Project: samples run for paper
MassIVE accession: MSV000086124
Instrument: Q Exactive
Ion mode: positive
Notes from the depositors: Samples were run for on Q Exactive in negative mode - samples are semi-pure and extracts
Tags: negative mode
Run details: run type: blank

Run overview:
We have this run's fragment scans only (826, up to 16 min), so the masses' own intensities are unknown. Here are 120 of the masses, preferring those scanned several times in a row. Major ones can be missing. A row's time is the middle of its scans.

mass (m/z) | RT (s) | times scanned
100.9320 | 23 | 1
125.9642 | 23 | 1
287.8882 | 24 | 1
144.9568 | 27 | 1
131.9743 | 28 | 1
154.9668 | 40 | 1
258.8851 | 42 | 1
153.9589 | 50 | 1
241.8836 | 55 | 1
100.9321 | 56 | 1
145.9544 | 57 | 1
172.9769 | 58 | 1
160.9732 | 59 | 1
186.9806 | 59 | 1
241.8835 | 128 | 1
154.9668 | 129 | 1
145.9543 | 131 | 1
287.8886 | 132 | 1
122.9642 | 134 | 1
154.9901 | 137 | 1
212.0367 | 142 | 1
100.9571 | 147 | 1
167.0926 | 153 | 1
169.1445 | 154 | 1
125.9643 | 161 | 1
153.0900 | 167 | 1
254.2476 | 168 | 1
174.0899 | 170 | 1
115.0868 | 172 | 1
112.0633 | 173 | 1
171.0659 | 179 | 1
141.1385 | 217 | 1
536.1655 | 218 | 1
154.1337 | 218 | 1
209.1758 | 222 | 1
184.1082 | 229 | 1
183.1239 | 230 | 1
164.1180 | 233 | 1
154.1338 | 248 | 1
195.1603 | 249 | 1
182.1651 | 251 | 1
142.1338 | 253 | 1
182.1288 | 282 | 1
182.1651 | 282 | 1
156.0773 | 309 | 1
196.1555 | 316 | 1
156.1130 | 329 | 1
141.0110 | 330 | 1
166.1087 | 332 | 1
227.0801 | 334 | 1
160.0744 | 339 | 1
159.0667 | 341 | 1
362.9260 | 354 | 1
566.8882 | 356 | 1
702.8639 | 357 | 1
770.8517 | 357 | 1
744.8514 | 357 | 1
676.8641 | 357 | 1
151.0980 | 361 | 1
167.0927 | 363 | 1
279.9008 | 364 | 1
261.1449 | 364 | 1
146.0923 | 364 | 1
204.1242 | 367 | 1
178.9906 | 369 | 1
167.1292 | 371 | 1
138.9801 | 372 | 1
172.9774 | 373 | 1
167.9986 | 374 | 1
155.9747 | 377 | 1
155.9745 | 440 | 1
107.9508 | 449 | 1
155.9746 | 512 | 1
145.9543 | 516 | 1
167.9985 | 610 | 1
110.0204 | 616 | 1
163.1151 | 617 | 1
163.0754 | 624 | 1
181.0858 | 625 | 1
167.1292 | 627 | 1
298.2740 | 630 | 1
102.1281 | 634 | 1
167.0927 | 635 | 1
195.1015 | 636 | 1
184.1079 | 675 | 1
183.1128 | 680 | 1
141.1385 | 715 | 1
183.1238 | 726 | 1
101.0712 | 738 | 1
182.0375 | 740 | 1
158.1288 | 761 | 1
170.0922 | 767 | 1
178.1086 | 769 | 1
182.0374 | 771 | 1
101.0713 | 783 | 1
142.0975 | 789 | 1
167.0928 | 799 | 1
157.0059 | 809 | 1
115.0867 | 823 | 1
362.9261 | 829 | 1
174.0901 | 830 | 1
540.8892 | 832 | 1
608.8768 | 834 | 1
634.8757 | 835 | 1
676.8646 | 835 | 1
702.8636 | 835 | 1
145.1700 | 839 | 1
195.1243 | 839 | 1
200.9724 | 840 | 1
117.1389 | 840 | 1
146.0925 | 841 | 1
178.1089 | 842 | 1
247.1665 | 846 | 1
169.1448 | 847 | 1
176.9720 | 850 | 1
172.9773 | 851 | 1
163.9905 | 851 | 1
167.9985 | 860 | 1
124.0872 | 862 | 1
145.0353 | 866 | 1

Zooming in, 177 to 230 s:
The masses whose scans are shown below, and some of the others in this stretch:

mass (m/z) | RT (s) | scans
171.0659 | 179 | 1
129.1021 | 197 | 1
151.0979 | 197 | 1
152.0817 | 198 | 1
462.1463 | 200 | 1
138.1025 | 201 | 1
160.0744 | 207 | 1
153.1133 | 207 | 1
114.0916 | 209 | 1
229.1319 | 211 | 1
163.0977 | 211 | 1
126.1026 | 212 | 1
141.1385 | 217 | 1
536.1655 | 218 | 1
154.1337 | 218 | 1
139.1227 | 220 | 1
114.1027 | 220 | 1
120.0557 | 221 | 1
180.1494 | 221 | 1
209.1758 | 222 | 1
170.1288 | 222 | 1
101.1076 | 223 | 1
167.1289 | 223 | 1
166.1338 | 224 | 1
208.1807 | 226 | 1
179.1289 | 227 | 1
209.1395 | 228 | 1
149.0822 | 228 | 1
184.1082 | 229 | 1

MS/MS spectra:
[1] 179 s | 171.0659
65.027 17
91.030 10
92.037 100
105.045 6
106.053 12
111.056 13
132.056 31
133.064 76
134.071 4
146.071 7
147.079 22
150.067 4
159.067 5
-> Tentative formulas, best first: C9H7N4+ 0.27. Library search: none.

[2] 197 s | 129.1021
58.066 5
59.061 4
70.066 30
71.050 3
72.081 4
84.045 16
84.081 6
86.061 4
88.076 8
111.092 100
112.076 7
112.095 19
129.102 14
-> Ion C6H13N2O+, likely [M+H]+ of C6H12N2O; structure open.
Peak formulas, by exact mass:
- 129.102 = C6H13N2O+ (precursor)
- 112.076 = C6H10NO+ loss of NH3
- 111.092 = C6H11N2+ loss of H2O
- 88.076 = C4H10NO+ loss of C2H3N
- 84.081 = C5H10N+ loss of CH3NO
- 84.045 = C4H6NO+ loss of C2H7N
- 70.066 = C4H8N+ loss of C2H5NO
- 58.066 = C3H8N+ loss of C3H5NO

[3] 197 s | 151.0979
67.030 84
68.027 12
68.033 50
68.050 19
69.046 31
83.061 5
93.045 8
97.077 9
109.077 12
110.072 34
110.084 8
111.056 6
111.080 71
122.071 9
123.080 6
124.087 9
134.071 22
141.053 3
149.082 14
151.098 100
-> Ion formula C7H11N4+; adduct and structure open.
Peak formulas, by exact mass:
- 151.098 = C7H11N4+ (precursor)
- 134.071 = C7H8N3+ loss of NH3
- 124.087 = C6H10N3+ loss of HCN
- 122.071 = C6H8N3+ loss of CH3N
- 110.072 = C5H8N3+ loss of C2H3N
- 109.077 = C6H9N2+ loss of CH2N2
- 97.077 = C5H9N2+ loss of C2H2N2
- 93.045 = C5H5N2+ loss of C2H6N2
- 83.061 = C4H7N2+ loss of C3H4N2
- 69.046 = C3H5N2+ loss of C4H6N2
- 68.050 = C4H6N+ loss of C3H5N3
- 67.030 = C3H3N2+ loss of C4H8N2

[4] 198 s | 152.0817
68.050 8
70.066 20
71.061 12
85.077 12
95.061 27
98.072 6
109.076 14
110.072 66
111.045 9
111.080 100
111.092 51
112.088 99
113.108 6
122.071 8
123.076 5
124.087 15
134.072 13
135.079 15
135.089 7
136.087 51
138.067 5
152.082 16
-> Ion C7H10N3O+, likely [M+H]+ of C7H9N3O; structure open.
Peak formulas, by exact mass:
- 152.082 = C7H10N3O+ (precursor)
- 138.067 = C6H8N3O+ loss of CH2
- 134.072 = C7H8N3+ loss of H2O
- 124.087 = C6H10N3+ loss of CO
- 122.071 = C6H8N3+ loss of CH2O
- 110.072 = C5H8N3+ loss of C2H2O
- 109.076 = C6H9N2+ loss of HNCO
- 98.072 = C4H8N3+ loss of C3H2O
- 95.061 = C5H7N2+ loss of C2H3NO
- 85.077 = C4H9N2+ loss of C3HNO
- 71.061 = C3H7N2+ loss of C4H3NO
- 70.066 = C4H8N+ loss of C3H2N2O
- 68.050 = C4H6N+ loss of C3H4N2O

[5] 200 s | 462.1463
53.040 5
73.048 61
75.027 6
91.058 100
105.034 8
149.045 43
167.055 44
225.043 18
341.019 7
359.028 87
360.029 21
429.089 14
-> Reads as siloxane background ion.

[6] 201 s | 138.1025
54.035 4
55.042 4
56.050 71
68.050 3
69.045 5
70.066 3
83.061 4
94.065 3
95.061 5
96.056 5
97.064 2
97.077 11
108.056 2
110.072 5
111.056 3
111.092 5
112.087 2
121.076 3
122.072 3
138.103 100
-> Ion formula C7H12N3+; adduct and structure open.
Peak formulas, by exact mass:
- 138.103 = C7H12N3+ (precursor)
- 121.076 = C7H9N2+ loss of NH3
- 111.092 = C6H11N2+ loss of HCN
- 110.072 = C5H8N3+ loss of C2H4
- 97.077 = C5H9N2+ loss of C2H3N
- 96.056 = C4H6N3+ loss of C3H6
- 95.061 = C5H7N2+ loss of C2H5N
- 94.065 = C6H8N+ loss of CH4N2
- 83.061 = C4H7N2+ loss of C3H5N
- 69.045 = C3H5N2+ loss of C4H7N
- 68.050 = C4H6N+ loss of C3H6N2
- 56.050 = C3H6N+ loss of C4H6N2
- 54.035 = C3H4N+ loss of C4H8N2

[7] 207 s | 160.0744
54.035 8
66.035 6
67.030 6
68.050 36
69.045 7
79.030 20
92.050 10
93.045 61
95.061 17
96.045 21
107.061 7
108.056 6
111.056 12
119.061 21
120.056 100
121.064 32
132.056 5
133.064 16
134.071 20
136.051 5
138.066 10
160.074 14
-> Neutral losses: HCN to 133.064. Low-mass fragments fit 69.045 C3H5N2+, 67.030 C3H3N2+, 54.035 C3H4N+. No confident formula. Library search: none.

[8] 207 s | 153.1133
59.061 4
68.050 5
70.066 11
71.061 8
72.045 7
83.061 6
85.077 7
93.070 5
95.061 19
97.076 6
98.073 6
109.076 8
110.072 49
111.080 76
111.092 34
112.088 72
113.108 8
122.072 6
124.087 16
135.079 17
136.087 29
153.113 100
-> Ion formula C7H13N4+; adduct and structure open.
Peak formulas, by exact mass:
- 153.113 = C7H13N4+ (precursor)
- 136.087 = C7H10N3+ loss of NH3
- 124.087 = C6H10N3+ loss of CH3N
- 122.072 = C6H8N3+ loss of CH5N
- 113.108 = C6H13N2+ loss of CN2
- 112.088 = C5H10N3+ loss of C2H3N
- 111.092 = C6H11N2+ loss of CH2N2
- 110.072 = C5H8N3+ loss of C2H5N
- 109.076 = C6H9N2+ loss of CH4N2
- 98.073 = C4H8N3+ loss of C3H5N
- 97.076 = C5H9N2+ loss of C2H4N2
- 95.061 = C5H7N2+ loss of C2H6N2
- 85.077 = C4H9N2+ loss of C3H4N2
- 83.061 = C4H7N2+ loss of C3H6N2
- 71.061 = C3H7N2+ loss of C4H6N2
- 70.066 = C4H8N+ loss of C3H5N3
- 68.050 = C4H6N+ loss of C3H7N3
- 59.061 = C2H7N2+ loss of C5H6N2

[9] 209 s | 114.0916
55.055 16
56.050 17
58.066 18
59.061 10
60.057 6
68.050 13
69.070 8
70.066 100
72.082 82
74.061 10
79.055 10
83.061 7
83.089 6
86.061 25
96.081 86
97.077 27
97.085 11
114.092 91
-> Best ion formula, uncertain: C6H12NO+. The call may need more than this one scan.
Peak formulas, by exact mass:
- 114.092 = C6H12NO+ (precursor)
- 96.081 = C6H10N+ loss of H2O
- 86.061 = C4H8NO+ loss of C2H4
- 79.055 = C6H7+ loss of H2O + NH3
- 74.061 = C3H8NO+ loss of C3H4
- 72.082 = C4H10N+ loss of C2H2O
- 70.066 = C4H8N+ loss of C2H4O
- 69.070 = C5H9+ loss of CH3NO
- 68.050 = C4H6N+ loss of C2H6O
- 58.066 = C3H8N+ loss of C3H4O
- 56.050 = C3H6N+ loss of C3H6O
- 55.055 = C4H7+ loss of C2H5NO

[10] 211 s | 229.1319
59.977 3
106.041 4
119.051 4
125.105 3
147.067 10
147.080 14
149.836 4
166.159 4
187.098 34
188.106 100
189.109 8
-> Tentative formulas, best first: C14H17N2O+ 0.46. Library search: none.

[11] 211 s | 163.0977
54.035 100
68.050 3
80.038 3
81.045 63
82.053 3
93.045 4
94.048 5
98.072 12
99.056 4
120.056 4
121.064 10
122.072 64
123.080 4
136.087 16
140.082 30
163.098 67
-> Ion formula C8H11N4+; adduct and structure open.
Peak formulas, by exact mass:
- 163.098 = C8H11N4+ (precursor)
- 136.087 = C7H10N3+ loss of HCN
- 122.072 = C6H8N3+ loss of C2H3N
- 120.056 = C6H6N3+ loss of C2H5N
- 98.072 = C4H8N3+ loss of C4H3N
- 93.045 = C5H5N2+ loss of C3H6N2
- 81.045 = C4H5N2+ loss of C4H6N2
- 54.035 = C3H4N+

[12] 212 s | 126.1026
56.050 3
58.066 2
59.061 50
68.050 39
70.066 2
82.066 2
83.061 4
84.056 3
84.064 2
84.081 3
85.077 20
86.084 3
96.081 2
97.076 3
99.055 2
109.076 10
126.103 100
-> Ion formula C6H12N3+; adduct and structure open.
Peak formulas, by exact mass:
- 126.103 = C6H12N3+ (precursor)
- 109.076 = C6H9N2+ loss of NH3
- 97.076 = C5H9N2+ loss of CH3N
- 85.077 = C4H9N2+ loss of C2H3N
- 84.081 = C5H10N+ loss of CH2N2
- 84.056 = C3H6N3+ loss of C3H6
- 83.061 = C4H7N2+ loss of C2H5N
- 68.050 = C4H6N+ loss of C2H6N2
- 59.061 = C2H7N2+ loss of C4H5N
- 58.066 = C3H8N+ loss of C3H4N2
- 56.050 = C3H6N+ loss of C3H6N2

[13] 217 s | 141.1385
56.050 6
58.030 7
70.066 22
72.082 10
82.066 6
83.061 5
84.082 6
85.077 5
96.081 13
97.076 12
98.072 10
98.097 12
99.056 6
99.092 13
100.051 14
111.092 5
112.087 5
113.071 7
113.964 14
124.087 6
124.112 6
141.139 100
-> Ion C8H17N2+, likely [M+H]+ of C8H16N2; structure open.
Peak formulas, by exact mass:
- 141.139 = C8H17N2+ (precursor)
- 124.112 = C8H14N+ loss of NH3
- 111.092 = C6H11N2+ loss of C2H6
- 99.092 = C5H11N2+ loss of C3H6
- 98.097 = C6H12N+ loss of C2H5N
- 97.076 = C5H9N2+ loss of C3H8
- 96.081 = C6H10N+ loss of C2H7N
- 85.077 = C4H9N2+ loss of C4H8
- 84.082 = C5H10N+ loss of C3H7N
- 83.061 = C4H7N2+ loss of C4H10
- 82.066 = C5H8N+ loss of C3H9N
- 72.082 = C4H10N+ loss of C4H7N
- 70.066 = C4H8N+ loss of C4H9N
- 56.050 = C3H6N+ loss of C5H11N

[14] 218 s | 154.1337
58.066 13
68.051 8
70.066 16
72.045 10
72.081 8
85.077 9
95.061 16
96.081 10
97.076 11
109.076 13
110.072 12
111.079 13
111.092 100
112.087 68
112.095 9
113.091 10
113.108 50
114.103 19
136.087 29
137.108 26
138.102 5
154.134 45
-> Ion formula C8H16N3+; adduct and structure open.
Peak formulas, by exact mass:
- 154.134 = C8H16N3+ (precursor)
- 138.102 = C7H12N3+ loss of CH4
- 137.108 = C8H13N2+ loss of NH3
- 114.103 = C5H12N3+ loss of C3H4
- 113.108 = C6H13N2+ loss of C2H3N
- 112.087 = C5H10N3+ loss of C3H6
- 111.092 = C6H11N2+ loss of C2H5N
- 110.072 = C5H8N3+ loss of C3H8
- 109.076 = C6H9N2+ loss of C2H7N
- 97.076 = C5H9N2+ loss of C3H7N
- 96.081 = C6H10N+ loss of C2H6N2
- 95.061 = C5H7N2+ loss of C3H9N
- 85.077 = C4H9N2+ loss of C4H7N
- 72.081 = C4H10N+ loss of C4H6N2
- 70.066 = C4H8N+ loss of C4H8N2
- 68.051 = C4H6N+ loss of C4H10N2
- 58.066 = C3H8N+ loss of C5H8N2

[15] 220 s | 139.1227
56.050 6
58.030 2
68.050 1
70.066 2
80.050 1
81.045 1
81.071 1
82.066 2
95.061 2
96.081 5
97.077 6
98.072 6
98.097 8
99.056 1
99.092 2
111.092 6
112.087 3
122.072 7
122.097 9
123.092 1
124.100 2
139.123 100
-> Neutral losses: NH3 to 122.097, C2H4 to 111.092, C3H6 to 97.077. Low-mass fragments fit 99.092 C5H11N2+, 98.097 C6H12N+, 70.066 C4H8N+, 68.050 C4H6N+, 56.050 C3H6N+. Possible markers: 70.066 (proline immonium). No confident formula. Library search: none.

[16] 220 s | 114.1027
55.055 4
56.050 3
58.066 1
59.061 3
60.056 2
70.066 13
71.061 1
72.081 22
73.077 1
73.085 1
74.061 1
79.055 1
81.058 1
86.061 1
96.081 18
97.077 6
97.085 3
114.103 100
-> Ion formula C5H12N3+; adduct and structure open.
Peak formulas, by exact mass:
- 114.103 = C5H12N3+ (precursor)
- 97.077 = C5H9N2+ loss of NH3
- 72.081 = C4H10N+ loss of CH2N2
- 71.061 = C3H7N2+ loss of C2H5N
- 70.066 = C4H8N+ loss of CH4N2
- 59.061 = C2H7N2+ loss of C3H5N
- 56.050 = C3H6N+ loss of C2H6N2
- 55.055 = C4H7+ loss of CH5N3

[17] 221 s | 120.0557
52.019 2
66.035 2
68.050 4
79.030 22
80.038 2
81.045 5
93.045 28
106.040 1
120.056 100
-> Ion formula C6H6N3+; adduct and structure open.
Peak formulas, by exact mass:
- 120.056 = C6H6N3+ (precursor)
- 106.040 = C5H4N3+ loss of CH2
- 93.045 = C5H5N2+ loss of HCN
- 81.045 = C4H5N2+ loss of C2HN
- 79.030 = C4H3N2+ loss of C2H3N
- 66.035 = C4H4N+ loss of C2H2N2
- 52.019 = C3H2N+ loss of C3H4N2

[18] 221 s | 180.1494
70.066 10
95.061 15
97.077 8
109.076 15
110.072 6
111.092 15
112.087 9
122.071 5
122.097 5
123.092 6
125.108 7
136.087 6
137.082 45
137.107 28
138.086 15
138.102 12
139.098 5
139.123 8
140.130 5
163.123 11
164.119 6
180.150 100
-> Best ion formula, uncertain: C10H18N3+.
Peak formulas, by exact mass:
- 180.150 = C10H18N3+ (precursor)
- 164.119 = C9H14N3+ loss of CH4
- 163.123 = C10H15N2+ loss of NH3
- 139.123 = C8H15N2+ loss of C2H3N
- 138.102 = C7H12N3+ loss of C3H6
- 137.107 = C8H13N2+ loss of C2H5N
- 136.087 = C7H10N3+ loss of C3H8
- 125.108 = C7H13N2+ loss of C3H5N
- 123.092 = C7H11N2+ loss of C3H7N
- 122.097 = C8H12N+ loss of C2H6N2
- 122.071 = C6H8N3+ loss of C4H10
- 112.087 = C5H10N3+ loss of C5H8
- 111.092 = C6H11N2+ loss of C4H7N
- 110.072 = C5H8N3+ loss of C5H10
- 109.076 = C6H9N2+ loss of C4H9N
- 97.077 = C5H9N2+ loss of C5H9N
- 95.061 = C5H7N2+ loss of C5H11N
- 70.066 = C4H8N+

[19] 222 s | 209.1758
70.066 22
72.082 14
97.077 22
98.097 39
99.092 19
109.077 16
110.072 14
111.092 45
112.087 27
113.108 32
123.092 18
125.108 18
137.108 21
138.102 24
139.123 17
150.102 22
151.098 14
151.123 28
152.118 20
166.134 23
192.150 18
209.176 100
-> Level 4: C11H20N4 | [M+H]+.
Peak formulas, by exact mass:
- 209.176 = C11H21N4+ (precursor)
- 192.150 = C11H18N3+ loss of NH3
- 166.134 = C9H16N3+ loss of C2H5N
- 152.118 = C8H14N3+ loss of C3H7N
- 151.123 = C9H15N2+ loss of C2H6N2
- 151.098 = C7H11N4+ loss of C4H10
- 150.102 = C8H12N3+ loss of C3H9N
- 139.123 = C8H15N2+ loss of C3H6N2
- 138.102 = C7H12N3+ loss of C4H9N
- 137.108 = C8H13N2+ loss of C3H8N2
- 125.108 = C7H13N2+ loss of C4H8N2
- 123.092 = C7H11N2+ loss of C4H10N2
- 113.108 = C6H13N2+ loss of C5H8N2
- 112.087 = C5H10N3+ loss of C6H11N
- 111.092 = C6H11N2+ loss of C5H10N2
- 110.072 = C5H8N3+ loss of C6H13N
- 109.077 = C6H9N2+
- 99.092 = C5H11N2+
- 98.097 = C6H12N+
- 97.077 = C5H9N2+
- 72.082 = C4H10N+
- 70.066 = C4H8N+

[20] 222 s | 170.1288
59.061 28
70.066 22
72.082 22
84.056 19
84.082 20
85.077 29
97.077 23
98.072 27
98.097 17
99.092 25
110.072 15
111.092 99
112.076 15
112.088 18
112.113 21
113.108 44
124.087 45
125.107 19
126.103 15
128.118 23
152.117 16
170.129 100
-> Ion formula C8H16N3O+; adduct and structure open.
Peak formulas, by exact mass:
- 170.129 = C8H16N3O+ (precursor)
- 152.117 = C8H14N3+ loss of H2O
- 128.118 = C6H14N3+ loss of C2H2O
- 126.103 = C6H12N3+ loss of C2H4O
- 125.107 = C7H13N2+ loss of CH3NO
- 124.087 = C6H10N3+ loss of C2H6O
- 113.108 = C6H13N2+ loss of C2H3NO
- 112.113 = C7H14N+ loss of CH2N2O
- 112.088 = C5H10N3+ loss of C3H6O
- 112.076 = C6H10NO+ loss of C2H6N2
- 111.092 = C6H11N2+ loss of C2H5NO
- 110.072 = C5H8N3+ loss of C3H8O
- 99.092 = C5H11N2+ loss of C3H5NO
- 98.097 = C6H12N+ loss of C2H4N2O
- 98.072 = C4H8N3+ loss of C4H8O
- 97.077 = C5H9N2+ loss of C3H7NO
- 85.077 = C4H9N2+ loss of C4H7NO
- 84.082 = C5H10N+ loss of C3H6N2O
- 84.056 = C3H6N3+ loss of C5H10O
- 72.082 = C4H10N+ loss of C4H6N2O
- 70.066 = C4H8N+
- 59.061 = C2H7N2+

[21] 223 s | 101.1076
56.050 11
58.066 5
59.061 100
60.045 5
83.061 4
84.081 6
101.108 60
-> Ion C5H13N2+, likely [M+H]+ of C5H12N2; structure open.
Peak formulas, by exact mass:
- 101.108 = C5H13N2+ (precursor)
- 84.081 = C5H10N+ loss of NH3
- 59.061 = C2H7N2+ loss of C3H6
- 58.066 = C3H8N+ loss of C2H5N
- 56.050 = C3H6N+ loss of C2H7N

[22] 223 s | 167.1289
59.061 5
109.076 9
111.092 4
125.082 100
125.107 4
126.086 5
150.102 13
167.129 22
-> Ion formula C8H15N4+; adduct and structure open.
Peak formulas, by exact mass:
- 167.129 = C8H15N4+ (precursor)
- 150.102 = C8H12N3+ loss of NH3
- 125.107 = C7H13N2+ loss of CH2N2
- 125.082 = C5H9N4+ loss of C3H6
- 111.092 = C6H11N2+ loss of C2H4N2
- 109.076 = C6H9N2+ loss of C2H6N2
- 59.061 = C2H7N2+

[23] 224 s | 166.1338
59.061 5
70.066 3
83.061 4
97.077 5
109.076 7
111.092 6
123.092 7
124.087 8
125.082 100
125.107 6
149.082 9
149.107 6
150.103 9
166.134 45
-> Ion C9H16N3+, likely [M+H]+ of C9H15N3; structure open. Much of the strong signal is not assigned to this ion.

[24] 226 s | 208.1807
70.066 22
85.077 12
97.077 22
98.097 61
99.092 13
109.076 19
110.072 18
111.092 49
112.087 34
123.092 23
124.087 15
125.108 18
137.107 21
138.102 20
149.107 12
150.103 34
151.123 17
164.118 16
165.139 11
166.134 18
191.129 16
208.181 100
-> Neutral losses: C3H6 to 166.134, C3H9N to 149.107. Low-mass fragments fit 99.092 C5H11N2+, 98.097 C6H12N+, 85.077 C4H9N2+, 70.066 C4H8N+. Possible markers: 70.066 (proline immonium). Tentative formulas, best first: C12H22N3+ 0.29. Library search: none.

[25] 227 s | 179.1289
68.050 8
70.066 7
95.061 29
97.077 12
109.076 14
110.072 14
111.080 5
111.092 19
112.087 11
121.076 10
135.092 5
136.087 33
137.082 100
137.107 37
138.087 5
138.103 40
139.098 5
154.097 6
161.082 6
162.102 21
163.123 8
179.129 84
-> Ion formula C9H15N4+; adduct and structure open.
Peak formulas, by exact mass:
- 179.129 = C9H15N4+ (precursor)
- 162.102 = C9H12N3+ loss of NH3
- 139.098 = C6H11N4+ loss of C3H4
- 138.103 = C7H12N3+ loss of C2H3N
- 137.107 = C8H13N2+ loss of CH2N2
- 137.082 = C6H9N4+ loss of C3H6
- 136.087 = C7H10N3+ loss of C2H5N
- 135.092 = C8H11N2+ loss of CH4N2
- 121.076 = C7H9N2+ loss of C2H6N2
- 112.087 = C5H10N3+ loss of C4H5N
- 111.092 = C6H11N2+ loss of C3H4N2
- 110.072 = C5H8N3+ loss of C4H7N
- 109.076 = C6H9N2+ loss of C3H6N2
- 97.077 = C5H9N2+ loss of C4H6N2
- 95.061 = C5H7N2+ loss of C4H8N2
- 70.066 = C4H8N+
- 68.050 = C4H6N+

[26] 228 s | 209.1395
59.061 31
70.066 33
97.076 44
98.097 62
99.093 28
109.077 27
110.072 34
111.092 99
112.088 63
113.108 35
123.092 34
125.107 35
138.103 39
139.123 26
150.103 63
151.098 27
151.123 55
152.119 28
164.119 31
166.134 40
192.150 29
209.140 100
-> Neutral losses: HNCO to 166.134, CH3NO to 164.119. Tentative formulas, best first: C10H17N4O+ 0.77. Under C10H17N4O+: fragment formulas: 166.134 C9H16N3+, 164.119 C9H14N3+, 152.119 C8H14N3+, 151.123 C9H15N2+, 151.098 C7H11N4+, 150.103 C8H12N3+, 139.123 C8H15N2+, 138.103 C7H12N3+, 125.107 C7H13N2+, 123.092 C7H11N2+, 113.108 C6H13N2+, 112.088 C5H10N3+, 111.092 C6H11N2+, 110.072 C5H8N3+, 109.077 C6H9N2+, 99.093 C5H11N2+, 98.097 C6H12N+, 97.076 C5H9N2+, 70.066 C4H8N+, 59.061 C2H7N2+. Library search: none.

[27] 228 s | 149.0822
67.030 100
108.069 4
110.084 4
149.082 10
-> Ion formula C7H9N4+; adduct and structure open.
Structure candidates for C7H8N4 [M+H]+, most likely first:
- 0.26 (2,6-dimethylpyrimidin-4-yl)cyanamide, Cc1cc(NC#N)nc(C)n1
- 0.12 (4,6-Dimethylpyrimidin-2-yl)cyanamide, Cc1cc(C)nc(NC#N)n1
- 0.09 5,7-dimethyl-[1,2,4]triazolo[1,5-a]pyrimidine, Cc1cc(C)n2ncnc2n1
- 0.53 none of these
Peak formulas, by exact mass:
- 149.082 = C7H9N4+ (precursor)
- 67.030 = C3H3N2+ loss of C4H6N2

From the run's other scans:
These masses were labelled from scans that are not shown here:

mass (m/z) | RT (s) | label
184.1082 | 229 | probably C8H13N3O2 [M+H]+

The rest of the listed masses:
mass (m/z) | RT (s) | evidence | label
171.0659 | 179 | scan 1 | unknown
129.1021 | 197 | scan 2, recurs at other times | probably C6H12N2O [M+H]+ (perhaps background, or a peak's tail)
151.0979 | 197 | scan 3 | C7H11N4+
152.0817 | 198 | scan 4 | probably C7H9N3O [M+H]+
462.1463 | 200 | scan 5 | probably a siloxane background ion
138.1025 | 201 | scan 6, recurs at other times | C7H12N3+ (perhaps background, or a peak's tail)
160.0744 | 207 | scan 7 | unknown
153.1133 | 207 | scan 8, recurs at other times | C7H13N4+ (perhaps background, or a peak's tail)
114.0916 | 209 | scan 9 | tentatively C6H12NO+
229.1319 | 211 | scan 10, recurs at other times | unknown (perhaps background, or a peak's tail)
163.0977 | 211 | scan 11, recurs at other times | C8H11N4+ (perhaps background, or a peak's tail)
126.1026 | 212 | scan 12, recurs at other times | C6H12N3+ (perhaps background, or a peak's tail)
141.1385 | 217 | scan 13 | probably C8H16N2 [M+H]+
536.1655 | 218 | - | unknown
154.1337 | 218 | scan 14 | C8H16N3+
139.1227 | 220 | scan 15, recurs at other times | unknown (perhaps background, or a peak's tail)
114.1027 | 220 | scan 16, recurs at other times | C5H12N3+ (perhaps background, or a peak's tail)
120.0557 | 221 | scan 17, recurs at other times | C6H6N3+ (perhaps background, or a peak's tail)
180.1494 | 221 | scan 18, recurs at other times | tentatively C10H18N3+ (perhaps background, or a peak's tail)
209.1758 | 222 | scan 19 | probably C11H20N4 [M+H]+
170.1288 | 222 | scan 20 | C8H16N3O+
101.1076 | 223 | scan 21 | probably C5H12N2 [M+H]+
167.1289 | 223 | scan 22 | C8H15N4+
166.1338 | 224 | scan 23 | probably C9H15N3 [M+H]+ (the spectrum may be mixed)
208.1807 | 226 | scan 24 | unknown
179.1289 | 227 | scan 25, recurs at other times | C9H15N4+ (perhaps background, or a peak's tail)
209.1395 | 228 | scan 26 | unknown
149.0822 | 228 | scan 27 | C7H9N4+